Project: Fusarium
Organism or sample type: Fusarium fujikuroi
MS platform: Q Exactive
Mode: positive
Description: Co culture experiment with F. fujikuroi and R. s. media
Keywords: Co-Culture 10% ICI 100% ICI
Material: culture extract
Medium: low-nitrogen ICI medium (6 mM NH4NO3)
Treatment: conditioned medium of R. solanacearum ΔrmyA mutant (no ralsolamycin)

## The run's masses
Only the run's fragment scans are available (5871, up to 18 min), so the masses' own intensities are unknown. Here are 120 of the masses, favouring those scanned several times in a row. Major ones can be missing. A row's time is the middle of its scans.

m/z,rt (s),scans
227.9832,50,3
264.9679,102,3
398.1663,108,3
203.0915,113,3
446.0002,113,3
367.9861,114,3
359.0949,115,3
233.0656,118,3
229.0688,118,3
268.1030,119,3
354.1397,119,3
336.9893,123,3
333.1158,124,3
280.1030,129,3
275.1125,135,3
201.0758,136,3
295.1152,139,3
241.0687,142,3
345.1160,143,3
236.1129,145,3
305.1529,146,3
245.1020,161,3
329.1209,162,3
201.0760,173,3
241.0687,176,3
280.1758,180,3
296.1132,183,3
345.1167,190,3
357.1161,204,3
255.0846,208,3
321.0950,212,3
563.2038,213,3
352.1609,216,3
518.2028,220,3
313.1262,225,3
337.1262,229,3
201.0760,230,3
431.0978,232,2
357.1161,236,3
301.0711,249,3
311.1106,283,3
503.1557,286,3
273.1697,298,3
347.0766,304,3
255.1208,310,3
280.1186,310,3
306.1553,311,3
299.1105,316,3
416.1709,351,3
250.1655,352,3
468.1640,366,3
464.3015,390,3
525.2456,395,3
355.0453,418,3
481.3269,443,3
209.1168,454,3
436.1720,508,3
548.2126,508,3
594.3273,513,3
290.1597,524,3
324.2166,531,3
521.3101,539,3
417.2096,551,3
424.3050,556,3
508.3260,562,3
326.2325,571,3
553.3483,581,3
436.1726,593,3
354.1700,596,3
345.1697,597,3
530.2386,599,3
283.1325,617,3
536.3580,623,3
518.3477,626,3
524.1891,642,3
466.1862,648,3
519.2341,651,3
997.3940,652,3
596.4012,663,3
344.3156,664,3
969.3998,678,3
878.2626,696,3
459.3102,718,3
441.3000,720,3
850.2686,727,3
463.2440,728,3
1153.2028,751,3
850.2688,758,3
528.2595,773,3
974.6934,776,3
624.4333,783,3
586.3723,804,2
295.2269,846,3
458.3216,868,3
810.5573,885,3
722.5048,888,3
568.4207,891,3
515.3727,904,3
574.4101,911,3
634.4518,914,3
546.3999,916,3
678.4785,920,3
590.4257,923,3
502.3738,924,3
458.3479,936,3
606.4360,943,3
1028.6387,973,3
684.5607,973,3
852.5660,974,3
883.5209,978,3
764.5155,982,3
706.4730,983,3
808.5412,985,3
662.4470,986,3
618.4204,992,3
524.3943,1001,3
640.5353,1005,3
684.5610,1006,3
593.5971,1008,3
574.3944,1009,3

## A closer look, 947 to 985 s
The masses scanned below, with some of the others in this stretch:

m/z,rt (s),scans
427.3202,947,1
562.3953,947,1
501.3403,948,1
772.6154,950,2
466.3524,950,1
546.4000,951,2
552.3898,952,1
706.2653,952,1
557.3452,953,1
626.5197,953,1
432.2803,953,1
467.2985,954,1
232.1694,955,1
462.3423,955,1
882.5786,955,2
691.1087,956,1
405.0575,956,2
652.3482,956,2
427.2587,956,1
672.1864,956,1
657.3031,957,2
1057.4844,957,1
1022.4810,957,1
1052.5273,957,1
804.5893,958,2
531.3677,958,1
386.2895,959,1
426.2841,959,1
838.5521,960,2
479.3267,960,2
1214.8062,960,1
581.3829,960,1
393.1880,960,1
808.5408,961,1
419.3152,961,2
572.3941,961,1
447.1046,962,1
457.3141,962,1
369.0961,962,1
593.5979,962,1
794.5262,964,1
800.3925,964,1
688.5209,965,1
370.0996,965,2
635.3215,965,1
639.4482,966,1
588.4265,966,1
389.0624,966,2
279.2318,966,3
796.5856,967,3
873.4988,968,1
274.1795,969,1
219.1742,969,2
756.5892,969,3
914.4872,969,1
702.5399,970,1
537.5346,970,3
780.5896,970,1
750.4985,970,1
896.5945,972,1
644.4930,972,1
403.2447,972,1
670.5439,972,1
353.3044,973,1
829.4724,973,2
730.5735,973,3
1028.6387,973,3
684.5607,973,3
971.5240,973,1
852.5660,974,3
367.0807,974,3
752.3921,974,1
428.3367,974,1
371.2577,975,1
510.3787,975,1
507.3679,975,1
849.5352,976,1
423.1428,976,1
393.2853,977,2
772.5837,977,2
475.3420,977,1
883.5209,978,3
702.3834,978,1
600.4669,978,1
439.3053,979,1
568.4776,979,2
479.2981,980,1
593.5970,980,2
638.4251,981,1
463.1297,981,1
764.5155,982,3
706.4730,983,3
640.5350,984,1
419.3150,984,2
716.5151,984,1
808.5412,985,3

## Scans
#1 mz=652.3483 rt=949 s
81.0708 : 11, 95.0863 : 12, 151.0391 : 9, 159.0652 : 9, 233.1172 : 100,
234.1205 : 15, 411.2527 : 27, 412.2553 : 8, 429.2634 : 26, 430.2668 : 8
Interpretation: Small ions: 95.0863 C7H11+, 81.0708 C6H9+. No formula scored well. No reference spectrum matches.

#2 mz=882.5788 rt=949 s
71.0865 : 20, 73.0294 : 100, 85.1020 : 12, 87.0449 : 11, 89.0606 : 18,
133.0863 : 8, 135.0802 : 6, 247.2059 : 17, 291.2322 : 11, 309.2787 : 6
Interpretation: Small ions: 133.0863 C6H13O3+, 89.0606 C4H9O2+, 87.0449 C4H7O2+, 85.1020 C6H13+, 73.0294 C3H5O2+, 71.0865 C5H11+. No formula scored well. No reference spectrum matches.

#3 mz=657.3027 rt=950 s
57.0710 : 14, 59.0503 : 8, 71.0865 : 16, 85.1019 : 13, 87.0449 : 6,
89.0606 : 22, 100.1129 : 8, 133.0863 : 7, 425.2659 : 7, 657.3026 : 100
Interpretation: Small ions: 133.0863 C6H13O3+, 100.1129 C6H14N+, 89.0606 C4H9O2+, 87.0449 C4H7O2+, 85.1019 C6H13+, 71.0865 C5H11+. No formula scored well. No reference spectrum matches.

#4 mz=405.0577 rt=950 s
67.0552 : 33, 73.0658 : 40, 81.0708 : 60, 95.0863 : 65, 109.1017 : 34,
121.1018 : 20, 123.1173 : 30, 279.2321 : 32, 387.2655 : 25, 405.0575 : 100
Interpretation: Small ions: 123.1173 C9H15+, 121.1018 C9H13+, 109.1017 C8H13+, 95.0863 C7H11+, 81.0708 C6H9+, 73.0658 C4H9O+, 67.0552 C5H7+. Ranked ion formulas (unconfirmed): C15H18O11P+, score 0.19; C18H17N2O5S2+, score 0.16. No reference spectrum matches.

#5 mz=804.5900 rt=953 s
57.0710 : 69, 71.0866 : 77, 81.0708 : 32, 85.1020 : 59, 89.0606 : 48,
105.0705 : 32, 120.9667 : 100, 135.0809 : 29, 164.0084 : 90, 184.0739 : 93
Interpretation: Ion formula probably C45H84NNaO7P+. Class: Glycerophospholipids.
Assigned peaks: 57.0710 C4H9+; 71.0866 C5H11+; 81.0708 C6H9+; 85.1020 C6H13+; 105.0705 C8H9+; 135.0809 C9H11O+; 164.0084 C2H8NNaO4P+

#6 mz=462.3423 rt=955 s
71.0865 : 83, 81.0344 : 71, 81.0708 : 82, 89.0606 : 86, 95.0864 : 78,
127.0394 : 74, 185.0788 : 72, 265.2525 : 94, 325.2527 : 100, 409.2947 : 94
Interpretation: Composition C24H48NO7+; not identified further.
Assigned peaks: 71.0865 C5H11+; 81.0344 C5H5O+; 81.0708 C6H9+; 95.0864 C7H11+; 127.0394 C6H7O3+; 265.2525 C18H33O+; 409.2947 C24H41O5+ loss of 2 H2O + NH3

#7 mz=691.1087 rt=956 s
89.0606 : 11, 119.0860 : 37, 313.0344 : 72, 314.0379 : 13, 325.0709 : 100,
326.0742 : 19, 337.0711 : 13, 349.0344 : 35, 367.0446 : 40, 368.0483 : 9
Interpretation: Small ions: 119.0860 C9H11+, 89.0606 C4H9O2+. Ranked ion formulas (unconfirmed): C37H23O14+, score 0.34. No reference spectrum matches.

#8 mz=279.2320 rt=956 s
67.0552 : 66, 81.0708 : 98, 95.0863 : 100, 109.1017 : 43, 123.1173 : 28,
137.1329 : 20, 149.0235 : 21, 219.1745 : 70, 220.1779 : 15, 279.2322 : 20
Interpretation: A weak lead: FA 18:2;O, C18H32O3, [M+H-H2O]+.
Assigned peaks: 67.0552 C5H7+; 81.0708 C6H9+; 95.0863 C7H11+; 109.1017 C8H13+; 123.1173 C9H15+; 137.1329 C10H17+; 219.1745 C15H23O+ loss of C3H8O; 279.2322 C18H31O2+ precursor

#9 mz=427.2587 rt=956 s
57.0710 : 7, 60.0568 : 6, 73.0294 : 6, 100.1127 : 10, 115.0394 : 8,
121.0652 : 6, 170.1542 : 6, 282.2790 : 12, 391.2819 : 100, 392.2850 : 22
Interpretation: Small ions: 121.0652 C8H9O+, 115.0394 C5H7O3+, 100.1127 C6H14N+, 73.0294 C3H5O2+. No formula scored well. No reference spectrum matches.

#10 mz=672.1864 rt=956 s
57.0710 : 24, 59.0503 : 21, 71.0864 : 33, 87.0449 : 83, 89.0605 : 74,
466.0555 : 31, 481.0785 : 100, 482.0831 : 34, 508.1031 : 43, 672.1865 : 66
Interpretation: Small ions: 89.0605 C4H9O2+, 87.0449 C4H7O2+, 71.0864 C5H11+. No formula scored well. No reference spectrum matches.

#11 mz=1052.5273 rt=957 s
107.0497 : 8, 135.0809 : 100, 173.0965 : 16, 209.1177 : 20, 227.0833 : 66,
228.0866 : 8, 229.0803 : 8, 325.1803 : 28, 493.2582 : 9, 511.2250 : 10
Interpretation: Small ions: 135.0809 C9H11O+, 107.0497 C7H7O+. No formula scored well. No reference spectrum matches.

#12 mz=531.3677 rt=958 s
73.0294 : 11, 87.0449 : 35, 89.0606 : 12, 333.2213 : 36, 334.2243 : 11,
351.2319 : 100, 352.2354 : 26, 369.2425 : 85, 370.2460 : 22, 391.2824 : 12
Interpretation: Small ions: 89.0606 C4H9O2+, 87.0449 C4H7O2+, 73.0294 C3H5O2+. No formula scored well. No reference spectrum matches.

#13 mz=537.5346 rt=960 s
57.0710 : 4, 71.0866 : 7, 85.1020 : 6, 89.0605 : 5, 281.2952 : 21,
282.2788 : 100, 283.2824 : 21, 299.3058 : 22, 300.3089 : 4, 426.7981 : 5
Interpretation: Composition C34H69N2O2+; not identified further.

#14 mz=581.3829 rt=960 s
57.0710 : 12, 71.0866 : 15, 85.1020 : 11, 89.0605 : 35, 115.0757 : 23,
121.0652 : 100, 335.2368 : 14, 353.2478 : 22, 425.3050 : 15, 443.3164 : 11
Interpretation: Ion formula probably C36H53O6+.
Assigned peaks: 57.0710 C4H9+; 71.0866 C5H11+; 85.1020 C6H13+; 115.0757 C6H11O2+; 121.0652 C8H9O+; 335.2368 C24H31O+; 353.2478 C24H33O2+; 425.3050 C28H41O3+; 443.3164 C28H43O4+

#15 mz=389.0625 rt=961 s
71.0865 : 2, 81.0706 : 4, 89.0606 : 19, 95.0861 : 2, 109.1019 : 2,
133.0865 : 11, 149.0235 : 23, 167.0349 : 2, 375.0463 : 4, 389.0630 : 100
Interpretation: Small ions: 133.0865 C6H13O3+, 109.1019 C8H13+, 95.0861 C7H11+, 89.0606 C4H9O2+, 81.0706 C6H9+, 71.0865 C5H11+. Ranked ion formulas (unconfirmed): C17H13N2O9+, score 0.10; C13H19NaO10P+, score 0.09. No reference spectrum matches.

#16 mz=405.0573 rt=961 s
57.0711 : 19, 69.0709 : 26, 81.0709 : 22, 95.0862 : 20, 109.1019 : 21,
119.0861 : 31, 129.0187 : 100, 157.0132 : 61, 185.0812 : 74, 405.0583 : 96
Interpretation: Small ions: 119.0861 C9H11+, 109.1019 C8H13+, 95.0862 C7H11+, 81.0709 C6H9+, 69.0709 C5H9+. Ranked ion formulas (unconfirmed): C15H18O11P+, score 0.24; C18H17N2O5S2+, score 0.20. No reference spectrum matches.

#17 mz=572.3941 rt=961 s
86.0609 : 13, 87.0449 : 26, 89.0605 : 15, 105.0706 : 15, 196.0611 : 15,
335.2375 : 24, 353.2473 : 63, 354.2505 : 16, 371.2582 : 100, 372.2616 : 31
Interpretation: Small ions: 105.0706 C8H9+, 89.0605 C4H9O2+, 87.0449 C4H7O2+, 86.0609 C4H8NO+. No formula scored well. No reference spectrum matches.

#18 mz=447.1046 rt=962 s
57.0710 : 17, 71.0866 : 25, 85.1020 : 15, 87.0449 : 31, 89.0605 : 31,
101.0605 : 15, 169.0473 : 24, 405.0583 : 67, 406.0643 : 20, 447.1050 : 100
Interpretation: Ion formula probably C23H20NaO8+.
Assigned peaks: 57.0710 C4H9+; 71.0866 C5H11+; 87.0449 C4H7O2+; 89.0605 C4H9O2+; 101.0605 C5H9O2+; 169.0473 C6H10NaO4+; 405.0583 C20H14NaO8+ loss of C3H6; 447.1050 C23H20NaO8+ precursor

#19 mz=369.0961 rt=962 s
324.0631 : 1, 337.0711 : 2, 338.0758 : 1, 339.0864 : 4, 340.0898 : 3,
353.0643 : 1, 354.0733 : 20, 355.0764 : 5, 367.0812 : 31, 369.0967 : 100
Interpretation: Neutral losses: CH2O to 339.0864. Ranked ion formulas (unconfirmed): C20H17O7+, score 0.88. If right, neutral C20H16O7, [M+H]+. If C20H17O7+: fragments: 339.0864 C19H15O6+, 337.0711 C19H13O6+. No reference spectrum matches.

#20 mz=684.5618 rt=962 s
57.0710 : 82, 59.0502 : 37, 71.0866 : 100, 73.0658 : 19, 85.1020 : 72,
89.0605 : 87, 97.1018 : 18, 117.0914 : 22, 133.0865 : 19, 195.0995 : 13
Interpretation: Likely formula C36H74O10 ([M+NH4]+, ion C36H78NO10+). Class: Organooxygen compounds.
Chance of each structure for C36H74O10 [M+NH4]+: CCCCCCCCCCCCOCC(C)OCC(C)OCC(C)OCC(C)OCC(C)OCC(C)OCCOCCOCCO: 0.23; CCCCCCCCCCCCCCCCCCOCCOCCOCCOCCOCCOCCOCCOCCOCCO: 0.06; CCCCCCCCCCCCCCOCC(C)OCC(C)OCC(C)OCC(C)OCCOCCOCCOCCOCCO: 0.04; something else: 0.67
Assigned peaks: 57.0710 C4H9+; 59.0502 C3H7O+; 71.0866 C5H11+; 73.0658 C4H9O+; 85.1020 C6H13+; 97.1018 C7H13+; 117.0914 C6H13O2+

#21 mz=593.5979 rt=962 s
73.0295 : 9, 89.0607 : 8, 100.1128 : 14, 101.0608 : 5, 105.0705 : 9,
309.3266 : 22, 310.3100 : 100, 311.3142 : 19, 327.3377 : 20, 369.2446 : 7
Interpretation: Composition C38H77N2O2+; not identified further.

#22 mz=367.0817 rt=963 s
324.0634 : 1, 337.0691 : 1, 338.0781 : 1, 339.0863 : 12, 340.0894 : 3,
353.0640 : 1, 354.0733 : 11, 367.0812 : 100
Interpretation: Ranked ion formulas (unconfirmed): C20H15O7+, score 0.56. If right, neutral C20H14O7, [M+H]+. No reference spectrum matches.

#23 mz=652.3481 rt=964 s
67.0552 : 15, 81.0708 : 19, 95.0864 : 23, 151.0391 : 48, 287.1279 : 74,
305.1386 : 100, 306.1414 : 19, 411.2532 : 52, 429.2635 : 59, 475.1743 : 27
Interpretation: Small ions: 95.0864 C7H11+, 81.0708 C6H9+, 67.0552 C5H7+. No formula scored well. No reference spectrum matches.

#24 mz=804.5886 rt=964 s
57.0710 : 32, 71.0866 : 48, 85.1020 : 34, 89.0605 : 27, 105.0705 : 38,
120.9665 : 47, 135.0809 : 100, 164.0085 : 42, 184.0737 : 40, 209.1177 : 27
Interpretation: Ion formula probably C45H84NNaO7P+. Another ion of the same compound would help confirm this.
Assigned peaks: 57.0710 C4H9+; 71.0866 C5H11+; 85.1020 C6H13+; 105.0705 C8H9+; 135.0809 C9H11O+; 164.0085 C2H8NNaO4P+; 209.1177 C12H17O3+

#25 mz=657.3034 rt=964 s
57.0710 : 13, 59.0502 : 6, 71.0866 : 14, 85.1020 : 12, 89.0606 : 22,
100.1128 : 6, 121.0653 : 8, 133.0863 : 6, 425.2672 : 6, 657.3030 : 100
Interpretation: Small ions: 133.0863 C6H13O3+, 121.0653 C8H9O+, 100.1128 C6H14N+, 89.0606 C4H9O2+, 85.1020 C6H13+. No formula scored well. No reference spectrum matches.

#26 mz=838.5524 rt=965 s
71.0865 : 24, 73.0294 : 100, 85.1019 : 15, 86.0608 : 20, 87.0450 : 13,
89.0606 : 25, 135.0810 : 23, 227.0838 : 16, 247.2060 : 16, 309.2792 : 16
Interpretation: [M+NH4]+ of C42H76O15; a weak lead is CCCCCCCCCc1ccc(OCCOCCOCCOCCOCCOCCOCCOCCOCCOCCOCCOCCOCCC(=O)O)cc1 or something close to it.
Chance of each structure for C42H76O15 [M+NH4]+: CCCCCCCCCc1ccc(OCCOCCOCCOCCOCCOCCOCCOCCOCCOCCOCCOCCOCCC(=O)O)cc1: 0.35; CCCCCCCCCc1ccc(OCCOCCOCCOCCOCCOCCOCCOCCOCCOCCOCCOCCOCC(=O)OC)cc1: 0.05; something else: 0.60
Assigned peaks: 71.0865 C5H11+; 73.0294 C3H5O2+; 85.1019 C6H13+; 87.0450 C4H7O2+; 89.0606 C4H9O2+; 135.0810 C9H11O+; 247.2060 C17H27O+; 309.2792 C20H37O2+

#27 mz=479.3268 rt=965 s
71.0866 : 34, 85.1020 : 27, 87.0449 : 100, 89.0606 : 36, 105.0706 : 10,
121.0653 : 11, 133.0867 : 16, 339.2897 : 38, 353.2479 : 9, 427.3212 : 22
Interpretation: Small ions: 133.0867 C6H13O3+, 121.0653 C8H9O+, 105.0706 C8H9+, 89.0606 C4H9O2+, 87.0449 C4H7O2+, 85.1020 C6H13+. No formula scored well. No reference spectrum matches.

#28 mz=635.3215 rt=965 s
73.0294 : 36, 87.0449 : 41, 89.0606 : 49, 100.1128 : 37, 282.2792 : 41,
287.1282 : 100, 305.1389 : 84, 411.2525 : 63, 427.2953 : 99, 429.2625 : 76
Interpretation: Small ions: 100.1128 C6H14N+, 89.0606 C4H9O2+, 87.0449 C4H7O2+, 73.0294 C3H5O2+. No formula scored well. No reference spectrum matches.

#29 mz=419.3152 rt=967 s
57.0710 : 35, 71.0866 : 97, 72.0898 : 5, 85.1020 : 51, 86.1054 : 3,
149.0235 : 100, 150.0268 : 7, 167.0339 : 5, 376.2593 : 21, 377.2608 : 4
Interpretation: Ranked ion formulas (unconfirmed): C26H43O4+, score 0.77. If C26H43O4+: assigned product ions: 167.0339 C8H7O4+, 149.0235 C8H5O3+, 85.1020 C6H13+, 71.0866 C5H11+, 57.0710 C4H9+. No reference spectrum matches.

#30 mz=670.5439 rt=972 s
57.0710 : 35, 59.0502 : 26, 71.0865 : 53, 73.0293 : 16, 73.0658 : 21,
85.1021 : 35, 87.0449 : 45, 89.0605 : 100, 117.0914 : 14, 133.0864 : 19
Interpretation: Likely formula C35H72O10 ([M+NH4]+, ion C35H76NO10+). Class: Organooxygen compounds.
Chance of each structure for C35H72O10 [M+NH4]+: CCCCCCCCCCCCOCC(C)OCC(C)OCC(C)OCC(C)OCC(C)OCCOCCOCCOCCO: 0.07; CCCCCCCCCCCCOCCOCCOCCOCCOCCOCCOCCOCCOCCOCCCCC: 0.07; CCCCCCCCCCCCOCCOCCOCCOCCOC(C)COC(C)COC(C)COC(C)COC(C)CO: 0.05; CCCCCCCCCCCCOCCOCCOCCOCCOCCOCCOCCOCCOCCOCC(C)CC: 0.05; something else: 0.76
Assigned peaks: 57.0710 C4H9+; 59.0502 C3H7O+; 71.0865 C5H11+; 73.0293 C3H5O2+; 73.0658 C4H9O+; 85.1021 C6H13+; 87.0449 C4H7O2+; 117.0914 C6H13O2+

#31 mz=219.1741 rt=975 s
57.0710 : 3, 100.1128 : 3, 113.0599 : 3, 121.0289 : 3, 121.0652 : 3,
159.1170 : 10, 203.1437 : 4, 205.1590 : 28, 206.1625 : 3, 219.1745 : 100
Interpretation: Composition C15H23O+; not identified further.
Chance of each structure: 2,6-di-tert-butyl-4-methoxyphenol, COc1cc(C(C)(C)C)c(O)c(C(C)(C)C)c1 as [M+H-H2O]+: 0.18; 3,5-Di-tert-butyl-4-hydroxybenzyl alcohol, CC(C)(C)c1cc(CO)cc(C(C)(C)C)c1O as [M+H-H2O]+: 0.09; 3,5-Di-tert-butylbenzaldehyde, CC(C)(C)c1cc(C=O)cc(C(C)(C)C)c1 as [M+H]+: 0.04; something else: 0.69
Assigned peaks: 57.0710 C4H9+; 121.0652 C8H9O+ loss of C7H14; 159.1170 C12H15+ loss of C3H8O; 203.1437 C14H19O+ loss of CH4; 205.1590 C14H21O+ loss of CH2; 219.1745 C15H23O+ precursor

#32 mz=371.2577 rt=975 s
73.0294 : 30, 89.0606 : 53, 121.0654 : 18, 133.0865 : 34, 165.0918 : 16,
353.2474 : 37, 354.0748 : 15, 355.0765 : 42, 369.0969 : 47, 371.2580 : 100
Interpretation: Composition C24H35O3+; not identified further. May be an in-source fragment.
Assigned peaks: 73.0294 C3H5O2+; 121.0654 C8H9O+; 165.0918 C10H13O2+; 353.2474 C24H33O2+ loss of H2O; 371.2580 C24H35O3+ precursor

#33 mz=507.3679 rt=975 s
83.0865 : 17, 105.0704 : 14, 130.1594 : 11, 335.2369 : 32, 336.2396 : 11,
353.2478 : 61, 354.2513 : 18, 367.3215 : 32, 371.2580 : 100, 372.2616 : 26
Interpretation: Likely formula C30H50O6 ([M+H]+, ion C30H51O6+). Some main peaks are unassigned, so the spectrum may be mixed.

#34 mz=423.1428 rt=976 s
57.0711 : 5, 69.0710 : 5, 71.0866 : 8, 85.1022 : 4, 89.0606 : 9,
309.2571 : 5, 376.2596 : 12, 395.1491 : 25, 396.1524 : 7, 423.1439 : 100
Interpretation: Neutral losses: CO to 395.1491. Small ions: 89.0606 C4H9O2+, 85.1022 C6H13+. No formula scored well. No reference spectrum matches.

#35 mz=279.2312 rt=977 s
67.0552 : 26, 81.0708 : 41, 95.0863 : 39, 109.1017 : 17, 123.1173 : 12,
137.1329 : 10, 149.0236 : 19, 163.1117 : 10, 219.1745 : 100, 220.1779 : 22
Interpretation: Composition C18H31O2+; not identified further.
Assigned peaks: 67.0552 C5H7+; 81.0708 C6H9+; 95.0863 C7H11+; 109.1017 C8H13+; 123.1173 C9H15+; 137.1329 C10H17+; 163.1117 C11H15O+; 219.1745 C15H23O+ loss of C3H8O

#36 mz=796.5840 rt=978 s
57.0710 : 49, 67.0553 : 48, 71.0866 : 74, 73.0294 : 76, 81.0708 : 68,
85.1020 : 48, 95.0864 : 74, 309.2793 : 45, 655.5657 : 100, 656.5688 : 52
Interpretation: Lipid: PE 40:4 (C45H82NO8P, [M+H]+). Only the total of carbons and double bonds is known.
Assigned peaks: 57.0710 C4H9+; 67.0553 C5H7+; 71.0866 C5H11+; 73.0294 C3H5O2+; 81.0708 C6H9+; 85.1020 C6H13+; 95.0864 C7H11+; 309.2793 C20H37O2+; 655.5657 C43H75O4+

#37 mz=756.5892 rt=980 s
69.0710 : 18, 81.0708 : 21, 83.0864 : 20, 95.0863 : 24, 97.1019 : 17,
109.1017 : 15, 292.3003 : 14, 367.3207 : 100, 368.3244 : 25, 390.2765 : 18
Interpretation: Likely formula C43H82NO7P ([M+H]+, ion C43H83NO7P+). Class: Glycerophospholipids.
Assigned peaks: 69.0710 C5H9+; 81.0708 C6H9+; 83.0864 C6H11+; 95.0863 C7H11+; 97.1019 C7H13+; 109.1017 C8H13+; 292.3003 C20H38N+; 367.3207 C23H43O3+; 390.2765 C20H41NO4P+

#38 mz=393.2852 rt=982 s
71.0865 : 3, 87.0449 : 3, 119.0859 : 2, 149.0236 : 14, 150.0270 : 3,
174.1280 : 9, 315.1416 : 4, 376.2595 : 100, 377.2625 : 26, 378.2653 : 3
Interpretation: Ion formula probably C21H37N4O3+.
Chance of each structure for C21H33N3O3 [M+NH4]+: CC(C)(C)C(=O)Nc1cc(NC(=O)C(C)(C)C)cc(NC(=O)C(C)(C)C)c1: 0.25; something else: 0.75
Assigned peaks: 149.0236 C8H5O3+; 174.1280 C12H16N+; 376.2595 C21H34N3O3+ loss of NH3

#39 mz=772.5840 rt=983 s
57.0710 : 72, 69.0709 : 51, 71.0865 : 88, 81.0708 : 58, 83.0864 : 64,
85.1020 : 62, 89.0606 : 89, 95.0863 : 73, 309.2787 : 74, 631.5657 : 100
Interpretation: Composition C43H83NO8P+; not identified further. Class: Glycerophospholipids.
Assigned peaks: 57.0710 C4H9+; 69.0709 C5H9+; 71.0865 C5H11+; 81.0708 C6H9+; 83.0864 C6H11+; 85.1020 C6H13+; 95.0863 C7H11+; 309.2787 C20H37O2+; 631.5657 C41H75O4+

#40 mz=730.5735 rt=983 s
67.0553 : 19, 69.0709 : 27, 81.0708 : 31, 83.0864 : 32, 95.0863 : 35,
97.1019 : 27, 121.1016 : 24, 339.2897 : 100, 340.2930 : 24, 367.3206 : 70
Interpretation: Composition C41H81NO7P+; not identified further. Class: Glycerophospholipids.
Assigned peaks: 67.0553 C5H7+; 69.0709 C5H9+; 81.0708 C6H9+; 83.0864 C6H11+; 95.0863 C7H11+; 97.1019 C7H13+; 121.1016 C9H13+; 339.2897 C21H39O3+; 367.3206 C23H43O3+

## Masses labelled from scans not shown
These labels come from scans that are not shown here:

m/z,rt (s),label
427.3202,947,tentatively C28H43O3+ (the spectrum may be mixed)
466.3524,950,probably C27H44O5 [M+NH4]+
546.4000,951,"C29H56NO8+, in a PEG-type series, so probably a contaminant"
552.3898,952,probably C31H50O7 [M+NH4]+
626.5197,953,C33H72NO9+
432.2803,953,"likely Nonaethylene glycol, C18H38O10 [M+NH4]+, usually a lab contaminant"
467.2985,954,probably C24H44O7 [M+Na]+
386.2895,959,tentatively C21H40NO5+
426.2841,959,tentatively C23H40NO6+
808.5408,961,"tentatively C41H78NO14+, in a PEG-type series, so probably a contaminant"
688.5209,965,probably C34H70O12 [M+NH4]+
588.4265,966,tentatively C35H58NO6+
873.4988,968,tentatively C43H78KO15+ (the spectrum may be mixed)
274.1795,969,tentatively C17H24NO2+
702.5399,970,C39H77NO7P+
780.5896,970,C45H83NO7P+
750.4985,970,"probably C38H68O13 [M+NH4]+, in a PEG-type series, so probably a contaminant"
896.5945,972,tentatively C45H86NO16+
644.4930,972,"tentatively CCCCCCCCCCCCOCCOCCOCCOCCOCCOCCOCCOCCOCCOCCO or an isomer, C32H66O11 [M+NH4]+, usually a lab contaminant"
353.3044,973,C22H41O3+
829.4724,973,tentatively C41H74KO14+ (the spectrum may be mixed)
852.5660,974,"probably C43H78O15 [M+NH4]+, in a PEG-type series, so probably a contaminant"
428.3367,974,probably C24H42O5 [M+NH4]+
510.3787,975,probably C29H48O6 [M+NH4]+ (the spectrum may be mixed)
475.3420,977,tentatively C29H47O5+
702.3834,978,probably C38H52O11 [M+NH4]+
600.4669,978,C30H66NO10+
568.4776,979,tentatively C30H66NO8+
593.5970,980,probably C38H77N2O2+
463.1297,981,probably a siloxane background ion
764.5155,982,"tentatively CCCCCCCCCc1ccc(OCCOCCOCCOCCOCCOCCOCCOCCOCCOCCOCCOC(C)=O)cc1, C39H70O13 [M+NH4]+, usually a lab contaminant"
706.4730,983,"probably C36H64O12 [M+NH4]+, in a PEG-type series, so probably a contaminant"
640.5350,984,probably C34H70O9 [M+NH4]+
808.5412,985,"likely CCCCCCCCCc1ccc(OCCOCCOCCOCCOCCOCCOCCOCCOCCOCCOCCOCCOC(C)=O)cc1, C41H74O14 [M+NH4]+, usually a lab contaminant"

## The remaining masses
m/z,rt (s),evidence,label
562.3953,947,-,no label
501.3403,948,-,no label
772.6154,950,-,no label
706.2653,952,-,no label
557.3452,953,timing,probably [M+Na]+ of the molecule that gives 552.3898 (C31H50O7)
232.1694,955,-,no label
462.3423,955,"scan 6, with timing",probably [M+NH4]+ of the molecule that gives 467.2985 (C24H44O7)
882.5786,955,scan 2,no label
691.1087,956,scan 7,no label
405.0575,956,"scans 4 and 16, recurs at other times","no label (perhaps background, or a peak's tail)"
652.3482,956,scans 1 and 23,no label
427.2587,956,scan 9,no label
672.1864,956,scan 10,no label
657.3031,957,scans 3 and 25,no label
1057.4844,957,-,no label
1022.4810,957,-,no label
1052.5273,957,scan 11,no label
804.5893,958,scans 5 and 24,tentatively C45H84NNaO7P+
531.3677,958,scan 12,no label
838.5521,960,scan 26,"tentatively CCCCCCCCCc1ccc(OCCOCCOCCOCCOCCOCCOCCOCCOCCOCCOCCOCCOCCC(=O)O)cc1 or an isomer, C42H76O15 [M+NH4]+, usually a lab contaminant"
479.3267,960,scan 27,no label
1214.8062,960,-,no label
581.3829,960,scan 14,tentatively C36H53O6+
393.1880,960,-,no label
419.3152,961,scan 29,no label
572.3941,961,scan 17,no label
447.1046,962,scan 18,tentatively C23H20NaO8+
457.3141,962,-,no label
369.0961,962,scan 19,no label
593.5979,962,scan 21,probably C38H77N2O2+
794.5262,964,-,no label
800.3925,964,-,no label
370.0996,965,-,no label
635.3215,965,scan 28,no label
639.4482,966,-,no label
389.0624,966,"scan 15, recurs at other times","no label (perhaps background, or a peak's tail)"
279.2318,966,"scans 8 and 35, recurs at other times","tentatively FA 18:2;O, C18H32O3 [M+H-H2O]+ (perhaps background, or a peak's tail)"
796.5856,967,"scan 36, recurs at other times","PE 40:4, C45H82NO8P [M+H]+ (perhaps background, or a peak's tail)"
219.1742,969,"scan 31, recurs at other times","C15H23O+ (perhaps background, or a peak's tail)"
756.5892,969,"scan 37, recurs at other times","probably C43H82NO7P [M+H]+ (perhaps background, or a peak's tail)"
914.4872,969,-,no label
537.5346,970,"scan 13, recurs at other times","probably C34H69N2O2+ (perhaps background, or a peak's tail)"
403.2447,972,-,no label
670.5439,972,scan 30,probably C35H72O10 [M+NH4]+
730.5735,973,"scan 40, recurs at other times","C41H81NO7P+ (perhaps background, or a peak's tail)"
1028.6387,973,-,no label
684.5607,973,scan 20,probably C36H74O10 [M+NH4]+
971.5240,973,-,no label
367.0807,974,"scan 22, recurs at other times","no label (perhaps background, or a peak's tail)"
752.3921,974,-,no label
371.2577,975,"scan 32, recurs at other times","C24H35O3+ (perhaps background, or a peak's tail)"
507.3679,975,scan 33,probably C30H50O6 [M+H]+ (the spectrum may be mixed)
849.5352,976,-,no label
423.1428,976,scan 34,no label
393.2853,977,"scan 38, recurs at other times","tentatively C21H37N4O3+ (perhaps background, or a peak's tail)"
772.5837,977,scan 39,C43H83NO8P+
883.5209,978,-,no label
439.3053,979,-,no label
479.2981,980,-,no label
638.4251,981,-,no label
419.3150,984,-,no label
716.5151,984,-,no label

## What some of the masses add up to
- At 952 s, 2 masses probably come from one molecule, C31H50O7: 552.3898 [M+NH4]+ and 557.3452 [M+Na]+.
- At 954 s, 2 masses probably come from one molecule, C24H44O7: 467.2985 [M+Na]+ and 462.3423 [M+NH4]+.